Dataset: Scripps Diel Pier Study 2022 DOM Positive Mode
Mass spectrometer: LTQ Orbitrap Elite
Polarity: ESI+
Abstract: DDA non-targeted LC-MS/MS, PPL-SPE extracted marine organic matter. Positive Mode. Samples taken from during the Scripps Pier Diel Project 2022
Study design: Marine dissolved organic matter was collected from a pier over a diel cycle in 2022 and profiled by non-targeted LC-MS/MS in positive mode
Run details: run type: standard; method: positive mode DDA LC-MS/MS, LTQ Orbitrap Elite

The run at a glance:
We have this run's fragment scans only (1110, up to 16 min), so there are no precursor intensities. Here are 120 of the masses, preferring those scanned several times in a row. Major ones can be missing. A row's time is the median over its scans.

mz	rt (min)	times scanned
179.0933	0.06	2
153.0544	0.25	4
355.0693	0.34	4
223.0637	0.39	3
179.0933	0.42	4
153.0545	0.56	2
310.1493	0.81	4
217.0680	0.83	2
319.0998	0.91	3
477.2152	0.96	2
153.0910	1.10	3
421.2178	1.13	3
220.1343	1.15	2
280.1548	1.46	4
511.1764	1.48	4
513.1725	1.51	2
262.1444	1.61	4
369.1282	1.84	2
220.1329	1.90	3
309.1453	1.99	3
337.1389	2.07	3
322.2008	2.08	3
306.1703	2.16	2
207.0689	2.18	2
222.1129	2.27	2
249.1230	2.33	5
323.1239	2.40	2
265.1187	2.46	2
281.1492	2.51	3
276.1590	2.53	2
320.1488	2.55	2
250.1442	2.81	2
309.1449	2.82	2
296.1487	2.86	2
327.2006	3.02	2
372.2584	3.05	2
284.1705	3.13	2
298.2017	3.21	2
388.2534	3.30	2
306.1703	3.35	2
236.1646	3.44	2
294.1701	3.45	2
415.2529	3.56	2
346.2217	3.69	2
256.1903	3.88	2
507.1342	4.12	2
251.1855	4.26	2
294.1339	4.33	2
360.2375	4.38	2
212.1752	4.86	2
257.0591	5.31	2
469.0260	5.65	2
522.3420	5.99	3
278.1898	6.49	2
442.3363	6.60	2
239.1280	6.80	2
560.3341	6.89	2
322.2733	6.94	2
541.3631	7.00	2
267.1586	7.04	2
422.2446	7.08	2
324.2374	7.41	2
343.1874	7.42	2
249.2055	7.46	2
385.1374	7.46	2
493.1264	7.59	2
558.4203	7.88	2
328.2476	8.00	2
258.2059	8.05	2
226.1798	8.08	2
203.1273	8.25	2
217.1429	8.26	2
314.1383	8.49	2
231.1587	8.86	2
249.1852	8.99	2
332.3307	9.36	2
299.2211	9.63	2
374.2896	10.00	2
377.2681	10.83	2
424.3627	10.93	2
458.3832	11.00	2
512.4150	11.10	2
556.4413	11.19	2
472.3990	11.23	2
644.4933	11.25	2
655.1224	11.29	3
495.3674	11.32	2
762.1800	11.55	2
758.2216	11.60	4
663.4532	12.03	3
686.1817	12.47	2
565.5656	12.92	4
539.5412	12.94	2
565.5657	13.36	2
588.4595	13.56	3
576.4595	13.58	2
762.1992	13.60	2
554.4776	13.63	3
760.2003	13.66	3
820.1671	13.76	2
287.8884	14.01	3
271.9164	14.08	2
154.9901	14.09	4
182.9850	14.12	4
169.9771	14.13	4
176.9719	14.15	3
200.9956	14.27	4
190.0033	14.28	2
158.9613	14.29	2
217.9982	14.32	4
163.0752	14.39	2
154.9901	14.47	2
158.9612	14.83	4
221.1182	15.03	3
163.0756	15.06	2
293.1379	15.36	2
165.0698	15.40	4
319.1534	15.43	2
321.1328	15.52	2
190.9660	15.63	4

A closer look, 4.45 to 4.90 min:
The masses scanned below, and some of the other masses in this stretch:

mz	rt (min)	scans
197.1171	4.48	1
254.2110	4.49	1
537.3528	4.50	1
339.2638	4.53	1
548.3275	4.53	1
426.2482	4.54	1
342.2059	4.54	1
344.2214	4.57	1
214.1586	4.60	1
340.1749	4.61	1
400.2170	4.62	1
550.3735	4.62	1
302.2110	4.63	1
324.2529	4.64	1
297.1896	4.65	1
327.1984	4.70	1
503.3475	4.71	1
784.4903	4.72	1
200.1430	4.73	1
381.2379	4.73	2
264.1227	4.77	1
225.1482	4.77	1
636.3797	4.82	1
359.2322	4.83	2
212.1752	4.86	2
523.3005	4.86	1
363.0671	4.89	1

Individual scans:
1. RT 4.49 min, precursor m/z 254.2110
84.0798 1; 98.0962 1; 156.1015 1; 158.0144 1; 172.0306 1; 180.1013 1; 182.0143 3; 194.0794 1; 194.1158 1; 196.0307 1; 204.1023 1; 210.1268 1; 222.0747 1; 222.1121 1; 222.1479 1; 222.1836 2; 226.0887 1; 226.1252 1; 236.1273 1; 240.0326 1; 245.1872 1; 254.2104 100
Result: Losses from the precursor: CH4O to 222.1836. Low-mass fragments fit 156.1015 C8H14NO2+, 98.0962 C6H12N+, 84.0798 C5H10N+.

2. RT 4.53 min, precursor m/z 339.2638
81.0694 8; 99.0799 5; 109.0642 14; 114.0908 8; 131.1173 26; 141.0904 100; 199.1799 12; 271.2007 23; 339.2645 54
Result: C19H35N2O3+; most likely C19H34N2O3 as [M+H]+. No structure assigned.
Peaks:
81.0694 C6H9+
99.0799 C6H11O+
109.0642 C7H9O+
114.0908 C6H12NO+
131.1173 C6H15N2O+
141.0904 C8H13O2+ (C11H22N2O lost)
199.1799 C11H23N2O+ (C8H12O2 lost)
271.2007 C14H27N2O3+ (C5H8 lost)
339.2645 precursor

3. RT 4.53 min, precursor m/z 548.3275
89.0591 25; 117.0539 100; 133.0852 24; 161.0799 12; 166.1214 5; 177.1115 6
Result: [M+NH4]+ of C23H46O13, probably COC(=O)COCCOCCOCCOCCOCCOCCOCCOCCOCCOCCO. Class: Carboxylic acids and derivatives.
Peaks:
89.0591 C4H9O2+ (piece *CCOCCO)
117.0539 C5H9O3+
133.0852 C6H13O3+ (piece *CCOCCOCCO)
161.0799 C7H13O4+
166.1214 C10H16NO+
177.1115 C8H17O4+ (piece *CCOCCOCCOCCO)
Candidates for C23H46O13 [M+NH4]+, with the chance of each:
COC(=O)COCCOCCOCCOCCOCCOCCOCCOCCOCCOCCO, p=0.73
O=C(O)CCOCCOCCOCCOCCOCCOCCOCCOCCOCCOCCO, p=0.04
other, p=0.23

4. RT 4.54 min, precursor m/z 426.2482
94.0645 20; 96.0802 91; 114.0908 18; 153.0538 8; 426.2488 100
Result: Tentative formulas, best first: C22H36NO7+ 0.49. Low-mass fragments fit 153.0538 C8H9O3+, 114.0908 C6H12NO+, 96.0802 C6H10N+, 94.0645 C6H8N+.

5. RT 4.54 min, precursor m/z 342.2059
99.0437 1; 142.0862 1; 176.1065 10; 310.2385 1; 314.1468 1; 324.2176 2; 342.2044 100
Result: Ion formula probably C21H28NO3+.
Peaks:
99.0437 C5H7O2+
142.0862 C7H12NO2+
176.1065 C11H14NO+ (C10H14O2 lost)
342.2044 precursor

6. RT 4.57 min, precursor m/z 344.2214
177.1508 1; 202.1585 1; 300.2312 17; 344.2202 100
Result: C21H30NO3+; most likely C21H29NO3 as [M+H]+. No structure assigned.
Peaks:
202.1585 C14H20N+ (C7H10O3 lost)
300.2312 C20H30NO+ (CO2 lost)
344.2202 precursor

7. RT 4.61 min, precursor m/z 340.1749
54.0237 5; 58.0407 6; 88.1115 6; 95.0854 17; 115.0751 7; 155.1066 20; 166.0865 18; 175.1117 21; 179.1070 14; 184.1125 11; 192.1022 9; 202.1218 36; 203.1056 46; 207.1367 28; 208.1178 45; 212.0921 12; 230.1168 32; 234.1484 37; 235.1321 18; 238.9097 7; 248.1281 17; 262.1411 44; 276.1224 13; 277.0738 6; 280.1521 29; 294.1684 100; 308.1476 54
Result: C17H26NO6+; most likely C17H25NO6 as [M+H]+. No structure assigned. Class: Carboxylic acids and derivatives.
Peaks:
88.1115 C5H14N+
95.0854 C7H11+
115.0751 C6H11O2+
155.1066 C9H15O2+ (C8H11NO4 lost)
175.1117 C12H15O+ (C5H11NO5 lost)
202.1218 C13H16NO+ (C4H10O5 lost)
203.1056 C13H15O2+ (C4H11NO4 lost)
207.1367 C13H19O2+ (C4H7NO4 lost)
208.1178 C8H18NO5+ (C9H8O lost)
230.1168 C14H16NO2+
234.1484 C14H20NO2+ (C3H6O4 lost)
235.1321 C14H19O3+ (C3H7NO3 lost)
276.1224 C15H18NO4+
280.1521 C15H22NO4+ (C2H4O2 lost)
294.1684 C16H24NO4+ (CH2O2 lost)
308.1476 C16H22NO5+ (CH4O lost)

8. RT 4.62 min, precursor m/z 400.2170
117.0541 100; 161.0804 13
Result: C16H34NO10+; most likely C16H30O10 as [M+NH4]+. No structure assigned. Class: Carboxylic acids and derivatives.
Peaks:
117.0541 C5H9O3+
161.0804 C7H13O4+
Candidates for C16H30O10 [M+NH4]+, with the chance of each:
COC(=O)COCCOCCOCCOCCOCCOCC(=O)OC, p=0.47
O=C(O)CCOCCOCCOCCOCCOCCOCCC(=O)O, p=0.04
other, p=0.49

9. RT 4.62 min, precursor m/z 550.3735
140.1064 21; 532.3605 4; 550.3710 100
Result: C31H52NO7+; most likely C31H51NO7 as [M+H]+. No structure assigned.
Peaks:
140.1064 C8H14NO+
532.3605 C31H50NO6+ (H2O lost)
550.3710 precursor

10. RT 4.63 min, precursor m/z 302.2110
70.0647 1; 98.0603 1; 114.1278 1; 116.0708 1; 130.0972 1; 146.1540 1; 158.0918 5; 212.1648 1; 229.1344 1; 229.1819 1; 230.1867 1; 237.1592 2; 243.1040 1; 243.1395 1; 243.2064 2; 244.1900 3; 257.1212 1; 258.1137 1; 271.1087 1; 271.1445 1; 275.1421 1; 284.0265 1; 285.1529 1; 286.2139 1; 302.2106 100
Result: Low-mass fragments fit 114.1278 C7H16N+, 70.0647 C4H8N+.

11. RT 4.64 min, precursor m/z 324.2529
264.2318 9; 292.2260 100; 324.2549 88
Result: Tentative formulas, best first: C19H34NO3+ 0.65. The first would be C19H33NO3 as [M+H]+. If C19H34NO3+: fragment formulas: 292.2260 C18H30NO2+, 264.2318 C17H30NO+. Losses from the precursor: CH4O to 292.2260.

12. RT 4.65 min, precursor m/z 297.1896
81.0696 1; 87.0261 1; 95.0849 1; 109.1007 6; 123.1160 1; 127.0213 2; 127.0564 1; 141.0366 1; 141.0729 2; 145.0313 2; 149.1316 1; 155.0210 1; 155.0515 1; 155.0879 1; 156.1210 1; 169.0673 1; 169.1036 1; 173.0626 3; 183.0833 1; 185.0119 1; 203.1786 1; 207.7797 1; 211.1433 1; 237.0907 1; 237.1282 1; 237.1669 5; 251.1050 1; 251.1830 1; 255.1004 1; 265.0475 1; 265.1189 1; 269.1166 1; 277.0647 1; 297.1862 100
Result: Ion formula probably C17H29O2S+.
Peaks:
81.0696 C6H9+
87.0261 C4H7S+
95.0849 C7H11+
109.1007 C8H13+ (C9H16O2S lost)
123.1160 C9H15+ (C8H14O2S lost)
127.0213 C6H7OS+ (C11H22O lost)
127.0564 C7H11S+ (C10H18O2 lost)
141.0366 C7H9OS+ (C10H20O lost)
141.0729 C8H13S+ (C9H16O2 lost)
145.0313 C6H9O2S+ (C11H20 lost)
149.1316 C11H17+ (C6H12O2S lost)
155.0515 C8H11OS+ (C9H18O lost)
155.0879 C9H15S+ (C8H14O2 lost)
169.0673 C9H13OS+ (C8H16O lost)
169.1036 C10H17S+ (C7H12O2 lost)
173.0626 C8H13O2S+ (C9H16 lost)
183.0833 C10H15OS+ (C7H14O lost)
203.1786 C15H23+ (C2H6O2S lost)
237.1669 C15H25S+ (C2H4O2 lost)
297.1862 precursor
Candidates for C17H28O2S [M+H]+, with the chance of each:
2-(3,7,11-trimethyldodeca-2,6,10-trienylthio)acetic acid, CC(C)=CCCC(C)=CCCC(C)=CCSCC(=O)O, p=0.10
other, p=0.90

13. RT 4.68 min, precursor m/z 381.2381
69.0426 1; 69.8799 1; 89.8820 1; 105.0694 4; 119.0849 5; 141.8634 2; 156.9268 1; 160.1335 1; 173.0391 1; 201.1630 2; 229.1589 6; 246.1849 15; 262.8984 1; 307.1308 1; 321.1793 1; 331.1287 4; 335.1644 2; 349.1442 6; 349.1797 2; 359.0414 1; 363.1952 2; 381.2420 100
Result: Low-mass fragments fit 119.0849 C9H11+, 105.0694 C8H9+.

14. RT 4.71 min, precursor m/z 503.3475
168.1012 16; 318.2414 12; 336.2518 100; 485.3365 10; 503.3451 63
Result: Ion formula probably C29H47N2O5+.
Peaks:
168.1012 C9H14NO2+
318.2414 C20H32NO2+ (C9H15NO3 lost)
336.2518 C20H34NO3+ (C9H13NO2 lost)
485.3365 C29H45N2O4+ (H2O lost)
503.3451 precursor

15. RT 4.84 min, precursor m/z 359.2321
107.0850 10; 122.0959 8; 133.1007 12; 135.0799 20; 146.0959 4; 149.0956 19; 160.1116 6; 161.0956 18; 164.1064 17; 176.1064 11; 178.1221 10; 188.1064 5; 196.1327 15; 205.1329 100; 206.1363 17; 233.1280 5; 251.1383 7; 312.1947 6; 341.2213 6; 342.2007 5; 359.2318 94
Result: The ion is C21H31N2O3+.
Peaks:
107.0850 C8H11+
122.0959 C8H12N+
133.1007 C10H13+
135.0799 C9H11O+
146.0959 C10H12N+
149.0956 C10H13O+
160.1116 C11H14N+ (C10H17NO3 lost)
161.0956 C11H13O+ (C10H18N2O2 lost)
164.1064 C10H14NO+ (C11H17NO2 lost)
176.1064 C11H14NO+ (C10H17NO2 lost)
178.1221 C11H16NO+ (C10H15NO2 lost)
188.1064 C12H14NO+ (C9H17NO2 lost)
196.1327 C11H18NO2+ (C10H13NO lost)
205.1329 C12H17N2O+ (C9H14O2 lost)
233.1280 C13H17N2O2+ (C8H14O lost)
251.1383 C13H19N2O3+ (C8H12 lost)
312.1947 C20H26NO2+ (CH5NO lost)
341.2213 C21H29N2O2+ (H2O lost)
359.2318 precursor

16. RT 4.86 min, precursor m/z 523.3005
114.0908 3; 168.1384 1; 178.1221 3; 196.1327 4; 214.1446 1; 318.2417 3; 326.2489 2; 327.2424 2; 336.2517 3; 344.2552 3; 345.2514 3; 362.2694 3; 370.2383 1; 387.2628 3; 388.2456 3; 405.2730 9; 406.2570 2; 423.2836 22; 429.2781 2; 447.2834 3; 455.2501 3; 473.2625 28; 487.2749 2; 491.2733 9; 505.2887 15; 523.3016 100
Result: Ion formula probably C27H43N2O8+.
Peaks:
114.0908 C6H12NO+
168.1384 C10H18NO+
178.1221 C11H16NO+
196.1327 C11H18NO2+
318.2417 C20H32NO2+
327.2424 C21H31N2O+ (C6H12O7 lost)
336.2517 C20H34NO3+ (C7H9NO5 lost)
344.2552 C22H34NO2+ (C5H9NO6 lost)
345.2514 C21H33N2O2+ (C6H10O6 lost)
387.2628 C23H35N2O3+ (C4H8O5 lost)
388.2456 C23H34NO4+ (C4H9NO4 lost)
405.2730 C23H37N2O4+ (C4H6O4 lost)
406.2570 C23H36NO5+ (C4H7NO3 lost)
423.2836 C23H39N2O5+ (C4H4O3 lost)
447.2834 C25H39N2O5+ (C2H4O3 lost)
455.2501 C26H35N2O5+
473.2625 C26H37N2O6+
491.2733 C26H39N2O7+ (CH4O lost)
505.2887 C27H41N2O7+ (H2O lost)
523.3016 precursor

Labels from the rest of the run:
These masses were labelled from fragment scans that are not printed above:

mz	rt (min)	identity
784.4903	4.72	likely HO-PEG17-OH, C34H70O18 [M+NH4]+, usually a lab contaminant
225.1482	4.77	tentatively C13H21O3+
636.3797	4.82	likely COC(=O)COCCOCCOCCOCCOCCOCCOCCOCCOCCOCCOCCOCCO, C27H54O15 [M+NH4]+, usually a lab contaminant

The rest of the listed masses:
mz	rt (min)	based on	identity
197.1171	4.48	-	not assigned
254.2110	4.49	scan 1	not assigned
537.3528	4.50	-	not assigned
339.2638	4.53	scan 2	probably C19H34N2O3 [M+H]+
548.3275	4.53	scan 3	likely COC(=O)COCCOCCOCCOCCOCCOCCOCCOCCOCCOCCO, C23H46O13 [M+NH4]+, usually a lab contaminant
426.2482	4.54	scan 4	not assigned
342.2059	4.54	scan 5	tentatively C21H28NO3+
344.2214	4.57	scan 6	probably C21H29NO3 [M+H]+
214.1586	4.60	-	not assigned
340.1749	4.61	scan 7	probably C17H25NO6 [M+H]+
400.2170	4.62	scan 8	probably C16H30O10 [M+NH4]+
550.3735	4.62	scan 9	probably C31H51NO7 [M+H]+
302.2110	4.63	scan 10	not assigned
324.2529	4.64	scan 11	not assigned
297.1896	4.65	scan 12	tentatively C17H29O2S+
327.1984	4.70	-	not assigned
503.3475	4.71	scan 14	tentatively C29H47N2O5+
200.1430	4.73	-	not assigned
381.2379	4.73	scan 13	not assigned
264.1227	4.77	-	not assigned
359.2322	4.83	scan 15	C21H31N2O3+
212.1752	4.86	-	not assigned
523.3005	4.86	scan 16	tentatively C27H43N2O8+
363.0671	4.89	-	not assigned